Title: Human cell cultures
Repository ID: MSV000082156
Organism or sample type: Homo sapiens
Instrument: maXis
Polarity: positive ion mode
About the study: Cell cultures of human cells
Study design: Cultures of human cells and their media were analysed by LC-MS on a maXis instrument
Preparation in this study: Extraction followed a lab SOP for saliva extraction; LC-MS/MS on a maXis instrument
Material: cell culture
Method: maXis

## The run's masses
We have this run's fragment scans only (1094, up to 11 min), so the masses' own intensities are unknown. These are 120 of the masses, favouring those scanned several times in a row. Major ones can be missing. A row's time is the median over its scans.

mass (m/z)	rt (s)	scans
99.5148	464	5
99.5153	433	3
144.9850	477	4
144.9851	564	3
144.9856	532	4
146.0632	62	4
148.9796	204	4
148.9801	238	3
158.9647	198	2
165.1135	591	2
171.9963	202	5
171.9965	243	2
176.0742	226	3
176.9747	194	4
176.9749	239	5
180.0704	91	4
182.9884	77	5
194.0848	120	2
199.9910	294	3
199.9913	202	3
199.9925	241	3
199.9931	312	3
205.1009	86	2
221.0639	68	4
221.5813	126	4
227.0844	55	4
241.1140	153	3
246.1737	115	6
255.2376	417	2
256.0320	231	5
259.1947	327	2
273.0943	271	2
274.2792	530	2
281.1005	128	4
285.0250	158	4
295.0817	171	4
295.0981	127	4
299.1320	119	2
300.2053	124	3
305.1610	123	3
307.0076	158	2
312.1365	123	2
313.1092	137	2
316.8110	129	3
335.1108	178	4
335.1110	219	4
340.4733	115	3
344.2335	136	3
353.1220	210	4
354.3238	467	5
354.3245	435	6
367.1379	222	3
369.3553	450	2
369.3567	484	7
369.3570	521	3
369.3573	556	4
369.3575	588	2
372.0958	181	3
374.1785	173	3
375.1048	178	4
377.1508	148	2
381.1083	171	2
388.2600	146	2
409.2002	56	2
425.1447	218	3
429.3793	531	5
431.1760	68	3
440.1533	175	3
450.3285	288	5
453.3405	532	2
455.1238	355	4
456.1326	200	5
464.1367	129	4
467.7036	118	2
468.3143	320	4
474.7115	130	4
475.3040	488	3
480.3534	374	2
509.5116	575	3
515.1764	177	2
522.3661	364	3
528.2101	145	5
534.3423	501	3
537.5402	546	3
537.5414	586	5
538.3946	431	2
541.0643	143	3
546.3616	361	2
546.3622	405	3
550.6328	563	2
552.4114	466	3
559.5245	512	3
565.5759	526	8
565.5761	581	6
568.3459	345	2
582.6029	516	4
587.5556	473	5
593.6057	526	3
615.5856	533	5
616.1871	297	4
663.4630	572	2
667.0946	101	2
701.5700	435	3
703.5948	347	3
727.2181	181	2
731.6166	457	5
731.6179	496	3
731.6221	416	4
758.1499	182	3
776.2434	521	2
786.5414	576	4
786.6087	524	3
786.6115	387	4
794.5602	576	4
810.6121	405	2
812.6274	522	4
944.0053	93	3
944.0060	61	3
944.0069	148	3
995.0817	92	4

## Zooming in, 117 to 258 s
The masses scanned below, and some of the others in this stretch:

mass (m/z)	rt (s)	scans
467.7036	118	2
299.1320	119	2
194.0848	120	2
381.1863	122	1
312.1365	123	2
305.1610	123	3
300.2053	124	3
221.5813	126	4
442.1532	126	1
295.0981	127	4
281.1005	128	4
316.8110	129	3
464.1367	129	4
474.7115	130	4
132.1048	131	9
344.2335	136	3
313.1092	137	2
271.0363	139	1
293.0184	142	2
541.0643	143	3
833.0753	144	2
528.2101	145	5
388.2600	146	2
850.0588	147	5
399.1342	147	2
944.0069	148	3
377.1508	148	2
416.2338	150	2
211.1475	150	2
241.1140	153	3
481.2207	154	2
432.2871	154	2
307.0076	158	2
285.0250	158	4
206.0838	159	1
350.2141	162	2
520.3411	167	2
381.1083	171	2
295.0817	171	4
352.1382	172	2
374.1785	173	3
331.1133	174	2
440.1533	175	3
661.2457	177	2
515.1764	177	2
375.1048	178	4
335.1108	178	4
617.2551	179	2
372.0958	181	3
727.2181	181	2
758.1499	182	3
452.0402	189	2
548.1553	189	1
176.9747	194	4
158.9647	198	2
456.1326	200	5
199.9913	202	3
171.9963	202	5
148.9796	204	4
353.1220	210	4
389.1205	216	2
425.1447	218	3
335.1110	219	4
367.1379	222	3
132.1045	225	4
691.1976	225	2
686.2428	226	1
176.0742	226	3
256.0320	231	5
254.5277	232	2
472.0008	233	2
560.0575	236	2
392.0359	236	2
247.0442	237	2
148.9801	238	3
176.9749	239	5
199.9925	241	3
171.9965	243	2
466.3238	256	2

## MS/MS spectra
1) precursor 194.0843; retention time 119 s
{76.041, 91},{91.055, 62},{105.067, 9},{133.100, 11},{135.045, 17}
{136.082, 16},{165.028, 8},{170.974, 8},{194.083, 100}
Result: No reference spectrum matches. Tentative formulas, best first: C10H12NO3+, score 0.44. Small ions: 76.041 C2H6NO2+.

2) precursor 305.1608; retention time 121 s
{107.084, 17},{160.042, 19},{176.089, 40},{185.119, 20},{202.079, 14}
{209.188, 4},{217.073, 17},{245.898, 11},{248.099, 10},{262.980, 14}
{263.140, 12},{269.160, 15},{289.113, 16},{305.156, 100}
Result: Ion formula probably C12H26NaO7+. Another ion of the same compound would help confirm this.

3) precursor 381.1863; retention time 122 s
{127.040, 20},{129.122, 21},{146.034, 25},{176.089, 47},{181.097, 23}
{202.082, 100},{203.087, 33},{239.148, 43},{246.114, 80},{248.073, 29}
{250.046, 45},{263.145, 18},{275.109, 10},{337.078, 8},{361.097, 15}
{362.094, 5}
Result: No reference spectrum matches. Tentative formulas, best first: C19H29N2O4S+, score 0.14.

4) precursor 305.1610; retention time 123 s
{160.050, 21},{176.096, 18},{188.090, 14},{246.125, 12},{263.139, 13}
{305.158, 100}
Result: Ion formula probably C12H26NaO7+. Another ion of the same compound would help confirm this.

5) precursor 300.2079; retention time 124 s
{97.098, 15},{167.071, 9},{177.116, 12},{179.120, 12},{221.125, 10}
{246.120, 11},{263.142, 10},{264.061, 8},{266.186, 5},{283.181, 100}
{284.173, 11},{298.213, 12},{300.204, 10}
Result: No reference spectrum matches. Tentative formulas, best first: C16H31NO2P+, score 0.18. Mass differences fit NH3 to 283.181.

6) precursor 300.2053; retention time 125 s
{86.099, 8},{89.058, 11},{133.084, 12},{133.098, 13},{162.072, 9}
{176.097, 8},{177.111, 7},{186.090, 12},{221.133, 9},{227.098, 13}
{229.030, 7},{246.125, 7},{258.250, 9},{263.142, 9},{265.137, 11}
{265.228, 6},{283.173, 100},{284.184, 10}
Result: Ion formula probably C12H30NO7+. This scan alone may not settle the call.

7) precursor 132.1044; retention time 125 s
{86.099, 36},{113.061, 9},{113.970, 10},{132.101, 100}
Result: Likely formula C6H13NO2 ([M+H]+, ion C6H14NO2+). Estimated probability 0.86. Class: Carboxylic acids and derivatives. This scan alone may not settle the call.
Structure candidates for C6H13NO2 [M+H]+, most likely first: 0.40 Leucine, CC(C)CC(N)C(=O)O; 0.09 Isoleucine, CCC(C)C(N)C(=O)O; 0.51 something else
Peak assignments: 86.099 C5H12N+ (loss of CH2O2); 132.101 C6H14NO2+ (precursor)

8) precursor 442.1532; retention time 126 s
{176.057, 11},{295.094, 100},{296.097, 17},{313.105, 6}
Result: folic acid, Nc1nc(=O)c2nc(CNc3ccc(C(=O)NC(CCC(=O)O)C(=O)O)cc3)cnc2[nH]1; C19H19N7O6, [M+H]+. No standard was run. Estimated probability 0.98.
Structure candidates for C19H19N7O6 [M+H]+, most likely first: 0.98 folic acid, Nc1nc(=O)c2nc(CNc3ccc(C(=O)NC(CCC(=O)O)C(=O)O)cc3)cnc2[nH]1; 0.02 something else
Peak assignments: 313.105 C14H13N6O3+

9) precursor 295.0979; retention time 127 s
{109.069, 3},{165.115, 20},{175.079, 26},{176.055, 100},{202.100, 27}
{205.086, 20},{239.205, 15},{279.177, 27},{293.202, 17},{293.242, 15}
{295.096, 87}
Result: Ion formula probably C14H11N6O2+. This scan alone may not settle the call.

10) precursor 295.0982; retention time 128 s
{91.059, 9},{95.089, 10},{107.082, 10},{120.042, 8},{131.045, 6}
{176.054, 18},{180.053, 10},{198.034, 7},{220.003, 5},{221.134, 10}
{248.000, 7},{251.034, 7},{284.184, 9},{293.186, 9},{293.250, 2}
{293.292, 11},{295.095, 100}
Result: Ion formula probably C14H11N6O2+. This scan alone may not settle the call.

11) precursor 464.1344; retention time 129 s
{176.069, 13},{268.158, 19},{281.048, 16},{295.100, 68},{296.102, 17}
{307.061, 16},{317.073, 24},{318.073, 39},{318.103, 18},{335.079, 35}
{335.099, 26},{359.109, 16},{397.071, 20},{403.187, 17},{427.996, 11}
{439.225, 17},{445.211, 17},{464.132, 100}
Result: Elutes with scan 8, and the two masses fit one molecule, C19H19N7O6, as [M+H]+ there and [M+Na]+ here. [M+Na]+ of C19H19N7O6; a weak lead is folic acid, Nc1nc(=O)c2nc(CNc3ccc(C(=O)NC(CCC(=O)O)C(=O)O)cc3)cnc2[nH]1 or something close to it. Estimated probability 0.60.
Structure candidates for C19H19N7O6 [M+Na]+, most likely first: 0.47 folic acid, Nc1nc(=O)c2nc(CNc3ccc(C(=O)NC(CCC(=O)O)C(=O)O)cc3)cnc2[nH]1; 0.03 Nc1nc(N)c2nc(COc3ccc(C(=O)NC(CCC(=O)O)C(=O)O)cc3)cnc2n1; 0.50 something else
Peak assignments: 268.158 C15H18N5+; 317.073 C13H14N2NaO6+; 318.073 C13H9N7NaO2+; 318.103 C17H12N5O2+; 464.132 C19H19N7NaO6+ (precursor)

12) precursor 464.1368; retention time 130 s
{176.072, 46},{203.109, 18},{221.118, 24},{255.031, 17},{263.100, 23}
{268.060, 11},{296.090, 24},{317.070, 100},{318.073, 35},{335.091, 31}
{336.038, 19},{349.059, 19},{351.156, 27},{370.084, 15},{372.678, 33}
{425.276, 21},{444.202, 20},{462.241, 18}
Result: Appears at about the same time as scan 8, and together they fit one molecule, C19H19N7O6, as [M+H]+ there and [M+Na]+ here. [M+Na]+ of C19H19N7O6; best candidate, uncertain: folic acid, Nc1nc(=O)c2nc(CNc3ccc(C(=O)NC(CCC(=O)O)C(=O)O)cc3)cnc2[nH]1. This scan alone may not settle the call. Estimated probability 0.61.
Structure candidates for C19H19N7O6 [M+Na]+, most likely first: 0.61 folic acid, Nc1nc(=O)c2nc(CNc3ccc(C(=O)NC(CCC(=O)O)C(=O)O)cc3)cnc2[nH]1; 0.39 something else
Peak assignments: 176.072 C10H10NO2+; 203.109 C13H15O2+; 317.070 C17H9N4O3+; 351.156 C18H19N6O2+

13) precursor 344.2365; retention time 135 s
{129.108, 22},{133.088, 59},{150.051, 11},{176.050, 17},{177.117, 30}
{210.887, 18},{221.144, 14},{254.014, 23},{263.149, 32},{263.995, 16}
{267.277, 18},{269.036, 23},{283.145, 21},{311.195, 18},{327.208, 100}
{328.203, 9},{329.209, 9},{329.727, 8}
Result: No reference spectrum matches. Tentative formulas, best first: C17H34N3O2S+, score 0.16. Mass differences fit NH3 to 327.208.

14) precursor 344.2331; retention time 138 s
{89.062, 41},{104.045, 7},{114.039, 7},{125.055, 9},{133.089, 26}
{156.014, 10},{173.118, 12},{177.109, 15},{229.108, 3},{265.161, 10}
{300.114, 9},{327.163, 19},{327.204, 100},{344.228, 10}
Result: Ion formula probably C14H34NO8+. This scan alone may not settle the call. Estimated probability 0.74.
Peak assignments: 156.014 C2H6NO7+; 173.118 C9H17O3+; 327.204 C14H31O8+ (loss of NH3); 344.228 C14H34NO8+ (precursor)

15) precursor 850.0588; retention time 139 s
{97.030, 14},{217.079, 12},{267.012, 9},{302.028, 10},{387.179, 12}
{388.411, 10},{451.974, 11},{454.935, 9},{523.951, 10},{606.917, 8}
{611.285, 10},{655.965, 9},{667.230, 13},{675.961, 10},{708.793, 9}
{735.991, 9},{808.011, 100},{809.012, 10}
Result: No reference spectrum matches. No confident formula. Mass differences fit C3H6 to 808.011. Small ions: 97.030 C5H5O2+.

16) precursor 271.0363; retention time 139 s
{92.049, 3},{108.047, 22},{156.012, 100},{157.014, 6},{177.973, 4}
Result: sulfamethizole, Cc1nnc(NS(=O)(=O)c2ccc(N)cc2)s1; C9H10N4O2S2, [M+H]+. No standard was run. Estimated probability 0.93.
Structure candidates for C9H10N4O2S2 [M+H]+, most likely first: 0.93 sulfamethizole, Cc1nnc(NS(=O)(=O)c2ccc(N)cc2)s1; 0.07 something else
Peak assignments: 156.012 C6H6NO2S+ from *S(=O)(=O)c1ccc(N)cc1

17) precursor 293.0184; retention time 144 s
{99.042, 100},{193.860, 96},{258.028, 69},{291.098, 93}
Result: Appears at about the same time as scan 16, and the two masses fit one molecule, C9H10N4O2S2, as [M+H]+ there and [M+Na]+ here. That would make the ion C9H10N4NaO2S2+.

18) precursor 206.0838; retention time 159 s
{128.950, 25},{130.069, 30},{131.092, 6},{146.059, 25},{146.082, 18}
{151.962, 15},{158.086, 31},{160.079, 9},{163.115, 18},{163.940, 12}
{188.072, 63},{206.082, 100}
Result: Likely formula C11H11NO3 ([M+H]+, ion C11H12NO3+).

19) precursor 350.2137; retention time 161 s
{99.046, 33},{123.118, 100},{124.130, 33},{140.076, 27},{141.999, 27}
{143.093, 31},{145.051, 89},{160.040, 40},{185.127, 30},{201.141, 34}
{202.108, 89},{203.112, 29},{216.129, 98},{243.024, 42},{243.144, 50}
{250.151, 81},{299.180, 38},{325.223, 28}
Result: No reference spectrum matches. No confident formula. Small ions: 123.118 C9H15+, 99.046 C5H7O2+.

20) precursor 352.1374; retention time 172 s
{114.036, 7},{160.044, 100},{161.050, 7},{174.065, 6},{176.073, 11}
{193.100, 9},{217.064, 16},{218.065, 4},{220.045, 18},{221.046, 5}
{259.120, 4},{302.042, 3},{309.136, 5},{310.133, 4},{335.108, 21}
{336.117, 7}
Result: Ion formula C16H22N3O4S+; adduct and structure open. Estimated probability 1.00.
Peak assignments: 160.044 C6H10NO2S+; 176.073 C10H10NO2+; 217.064 C8H13N2O3S+; 220.045 C11H10NO2S+; 335.108 C16H19N2O4S+ (loss of NH3)

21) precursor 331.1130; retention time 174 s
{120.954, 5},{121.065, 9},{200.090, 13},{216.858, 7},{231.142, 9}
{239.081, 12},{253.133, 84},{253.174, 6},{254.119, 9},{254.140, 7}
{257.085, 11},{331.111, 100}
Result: Likely benzylpenilloic acid, CC1(C)SC(CNC(=O)Cc2ccccc2)NC1C(=O)O (C15H20N2O3S, [M+Na]+). Another ion of the same compound would help confirm this. Estimated probability 0.72.
Peak assignments: 253.133 C14H18N2NaO+ (loss of CH2O2S); 254.119 C13H20NO2S+ (loss of C2NNaO); 331.111 C15H20N2NaO3S+ (precursor)

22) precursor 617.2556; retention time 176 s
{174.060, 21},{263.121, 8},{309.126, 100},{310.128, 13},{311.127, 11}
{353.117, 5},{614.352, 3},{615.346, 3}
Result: Elutes with scan 21, and together they fit one molecule, C15H20N2O3S, as [M+Na]+ there and [2M+H]+ here. The ion is then C30H41N4O6S2+.
Peak assignments: 174.060 C7H12NO2S+

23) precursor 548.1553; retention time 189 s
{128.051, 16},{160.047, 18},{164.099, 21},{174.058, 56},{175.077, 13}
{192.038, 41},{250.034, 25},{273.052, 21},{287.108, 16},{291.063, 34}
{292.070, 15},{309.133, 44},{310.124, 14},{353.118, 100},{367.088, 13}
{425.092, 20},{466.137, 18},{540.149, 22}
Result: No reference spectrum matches. No confident formula. Small ions: 128.051 C9H6N+.

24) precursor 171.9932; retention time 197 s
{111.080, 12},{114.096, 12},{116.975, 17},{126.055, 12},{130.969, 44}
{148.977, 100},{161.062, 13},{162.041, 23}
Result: Likely inorganic or metal-containing ion. This scan alone may not settle the call. Estimated probability 0.77.

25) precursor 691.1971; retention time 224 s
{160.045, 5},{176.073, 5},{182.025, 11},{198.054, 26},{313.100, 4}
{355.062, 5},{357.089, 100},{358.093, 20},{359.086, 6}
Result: Ion formula C32H36N4NaO8S2+; adduct and structure open. Estimated probability 0.99.
Peak assignments: 160.045 C6H10NO2S+

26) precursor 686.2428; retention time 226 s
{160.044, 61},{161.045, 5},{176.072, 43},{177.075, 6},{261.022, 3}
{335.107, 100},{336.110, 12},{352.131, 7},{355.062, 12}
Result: [2M+NH4]+ of C16H18N2O4S; a weak lead is Penicillin G, CC1(C)SC2C(NC(=O)Cc3ccccc3)C(=O)N2C1C(=O)O or something close to it. Another ion of the same compound would help confirm this. Estimated probability 0.50.
Peak assignments: 160.044 C6H10NO2S+; 176.072 C10H10NO2+

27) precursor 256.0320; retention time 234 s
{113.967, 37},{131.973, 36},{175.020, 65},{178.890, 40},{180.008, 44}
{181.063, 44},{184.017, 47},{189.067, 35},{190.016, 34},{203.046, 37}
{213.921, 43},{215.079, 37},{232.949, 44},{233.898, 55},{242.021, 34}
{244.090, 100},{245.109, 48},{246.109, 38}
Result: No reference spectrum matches. No confident formula.

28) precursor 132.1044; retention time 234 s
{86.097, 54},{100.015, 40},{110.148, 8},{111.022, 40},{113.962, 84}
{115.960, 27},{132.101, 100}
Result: Likely formula C6H13NO2 ([M+H]+, ion C6H14NO2+).

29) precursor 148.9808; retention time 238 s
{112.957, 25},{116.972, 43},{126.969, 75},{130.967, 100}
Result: Likely inorganic or metal-containing ion. This scan alone may not settle the call. Estimated probability 0.74.

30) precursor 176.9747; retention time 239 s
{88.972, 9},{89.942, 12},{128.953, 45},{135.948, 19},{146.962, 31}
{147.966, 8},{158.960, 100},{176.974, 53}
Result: Likely inorganic or metal-containing ion. Estimated probability 0.80.

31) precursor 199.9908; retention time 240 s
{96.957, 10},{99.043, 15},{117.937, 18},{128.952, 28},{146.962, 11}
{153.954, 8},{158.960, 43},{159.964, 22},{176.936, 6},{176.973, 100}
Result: Likely inorganic or metal-containing ion. Estimated probability 0.80.

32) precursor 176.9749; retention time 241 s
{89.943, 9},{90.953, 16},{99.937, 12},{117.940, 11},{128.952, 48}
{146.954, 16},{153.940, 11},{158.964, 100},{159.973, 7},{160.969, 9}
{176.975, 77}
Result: Likely inorganic or metal-containing ion. Estimated probability 0.80.

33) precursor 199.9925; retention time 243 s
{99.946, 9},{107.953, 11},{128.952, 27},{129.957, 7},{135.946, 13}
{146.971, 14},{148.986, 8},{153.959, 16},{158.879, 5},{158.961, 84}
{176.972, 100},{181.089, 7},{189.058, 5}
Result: Likely inorganic or metal-containing ion. Estimated probability 0.80.

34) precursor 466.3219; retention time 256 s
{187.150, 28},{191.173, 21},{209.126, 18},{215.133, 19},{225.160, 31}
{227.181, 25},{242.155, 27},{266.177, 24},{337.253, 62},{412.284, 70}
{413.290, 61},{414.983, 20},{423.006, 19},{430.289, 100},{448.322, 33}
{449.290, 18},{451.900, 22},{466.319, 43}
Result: Ion formula probably C26H44NO6+. Estimated probability 0.81. Class: Steroids and steroid derivatives.
Peak assignments: 187.150 C14H19+; 227.181 C17H23+; 242.155 C16H20NO+; 266.177 C15H24NO3+; 337.253 C24H33O+; 412.284 C26H38NO3+ (loss of 3 H2O); 413.290 C23H41O6+ (loss of C3H3N); 449.290 C26H41O6+ (loss of NH3); 466.319 C26H44NO6+ (precursor)

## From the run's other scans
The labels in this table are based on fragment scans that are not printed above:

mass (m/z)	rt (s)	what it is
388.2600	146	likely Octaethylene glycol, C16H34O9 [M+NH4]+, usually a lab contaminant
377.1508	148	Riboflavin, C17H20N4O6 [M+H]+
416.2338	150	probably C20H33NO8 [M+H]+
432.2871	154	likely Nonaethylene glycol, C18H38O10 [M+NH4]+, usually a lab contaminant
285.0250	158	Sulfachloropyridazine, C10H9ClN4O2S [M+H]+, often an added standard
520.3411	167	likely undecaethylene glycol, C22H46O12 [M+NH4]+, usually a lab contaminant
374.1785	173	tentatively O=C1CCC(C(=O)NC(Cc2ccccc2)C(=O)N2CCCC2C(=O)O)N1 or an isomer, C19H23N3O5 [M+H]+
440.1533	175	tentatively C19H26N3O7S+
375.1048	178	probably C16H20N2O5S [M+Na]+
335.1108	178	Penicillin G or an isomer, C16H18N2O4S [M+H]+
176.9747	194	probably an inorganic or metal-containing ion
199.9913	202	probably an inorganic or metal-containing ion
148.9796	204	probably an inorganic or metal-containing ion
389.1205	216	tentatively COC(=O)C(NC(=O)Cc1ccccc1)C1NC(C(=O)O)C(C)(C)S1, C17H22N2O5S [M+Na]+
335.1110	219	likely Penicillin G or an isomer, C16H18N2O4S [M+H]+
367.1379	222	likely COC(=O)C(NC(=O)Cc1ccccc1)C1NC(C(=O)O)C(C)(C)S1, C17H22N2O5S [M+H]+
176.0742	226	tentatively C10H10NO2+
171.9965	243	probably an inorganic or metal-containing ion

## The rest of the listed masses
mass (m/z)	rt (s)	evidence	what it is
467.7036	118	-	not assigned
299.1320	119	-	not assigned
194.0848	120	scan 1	not assigned
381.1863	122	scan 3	not assigned
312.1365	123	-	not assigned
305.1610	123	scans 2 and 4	tentatively C12H26NaO7+
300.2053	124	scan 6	tentatively C12H30NO7+
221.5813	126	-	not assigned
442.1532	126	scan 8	folic acid, C19H19N7O6 [M+H]+
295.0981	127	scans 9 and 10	tentatively C14H11N6O2+
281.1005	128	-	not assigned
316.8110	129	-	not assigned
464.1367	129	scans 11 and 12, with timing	probably [M+Na]+ of the molecule that gives 442.1532 (folic acid)
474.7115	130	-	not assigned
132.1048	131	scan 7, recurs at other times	probably C6H13NO2 [M+H]+ (perhaps background, or a peak's tail)
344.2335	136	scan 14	tentatively C14H34NO8+
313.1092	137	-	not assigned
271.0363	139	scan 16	sulfamethizole, C9H10N4O2S2 [M+H]+, often an added standard
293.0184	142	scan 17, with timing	probably [M+Na]+ of the molecule that gives 271.0363 (sulfamethizole), often an added standard
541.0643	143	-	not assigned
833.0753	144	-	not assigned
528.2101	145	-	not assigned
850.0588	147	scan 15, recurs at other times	not assigned (perhaps background, or a peak's tail)
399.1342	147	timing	probably [M+Na]+ of the molecule that gives 377.1508 (Riboflavin)
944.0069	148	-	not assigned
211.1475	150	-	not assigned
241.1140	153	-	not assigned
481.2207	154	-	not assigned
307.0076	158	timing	probably [M+Na]+ of the molecule that gives 285.0250 (Sulfachloropyridazine), often an added standard
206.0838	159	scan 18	probably C11H11NO3 [M+H]+
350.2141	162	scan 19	not assigned
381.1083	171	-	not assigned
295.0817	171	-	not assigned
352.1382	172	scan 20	C16H22N3O4S+
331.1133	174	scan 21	likely benzylpenilloic acid, C15H20N2O3S [M+Na]+
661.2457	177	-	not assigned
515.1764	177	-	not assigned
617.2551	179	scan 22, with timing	probably [2M+H]+ of the molecule that gives 331.1133 (likely benzylpenilloic acid)
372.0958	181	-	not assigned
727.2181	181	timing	probably [2M+Na]+ of the molecule that gives 375.1048 (C16H20N2O5S)
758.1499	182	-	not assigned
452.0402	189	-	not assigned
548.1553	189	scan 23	not assigned
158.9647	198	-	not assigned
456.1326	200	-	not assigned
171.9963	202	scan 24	probably an inorganic or metal-containing ion
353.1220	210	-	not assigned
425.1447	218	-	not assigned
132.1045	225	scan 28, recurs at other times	probably C6H13NO2 [M+H]+ (perhaps background, or a peak's tail)
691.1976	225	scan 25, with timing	probably [2M+Na]+ of the molecule that gives 686.2428 (tentatively Penicillin G or an isomer)
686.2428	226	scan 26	tentatively Penicillin G or an isomer, C16H18N2O4S [2M+NH4]+
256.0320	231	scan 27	not assigned
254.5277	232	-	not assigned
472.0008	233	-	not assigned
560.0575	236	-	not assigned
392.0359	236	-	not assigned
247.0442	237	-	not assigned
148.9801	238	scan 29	probably an inorganic or metal-containing ion
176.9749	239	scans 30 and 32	probably an inorganic or metal-containing ion
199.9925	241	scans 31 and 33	probably an inorganic or metal-containing ion
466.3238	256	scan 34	tentatively C26H44NO6+

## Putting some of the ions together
- At 126 s, 2 masses probably come from one molecule, folic acid (C19H19N7O6): 442.1532 [M+H]+ and 464.1367 [M+Na]+.
- At 139 s, 2 masses probably come from one molecule, sulfamethizole (C9H10N4O2S2), often an added standard: 271.0363 [M+H]+ and 293.0184 [M+Na]+.
- At 148 s, 2 masses probably come from one molecule, Riboflavin (C17H20N4O6): 377.1508 [M+H]+ and 399.1342 [M+Na]+.
- At 158 s, 2 masses probably come from one molecule, Sulfachloropyridazine (C10H9ClN4O2S), often an added standard: 285.0250 [M+H]+ and 307.0076 [M+Na]+.
- At 174 s, 2 masses probably come from one molecule, likely benzylpenilloic acid (C15H20N2O3S): 331.1133 [M+Na]+ and 617.2551 [2M+H]+.
- At 178 s, 2 masses probably come from one molecule, C16H20N2O5S: 375.1048 [M+Na]+ and 727.2181 [2M+Na]+.
- At 226 s, 2 masses probably come from one molecule, tentatively Penicillin G or an isomer (C16H18N2O4S): 686.2428 [2M+NH4]+ and 691.1976 [2M+Na]+.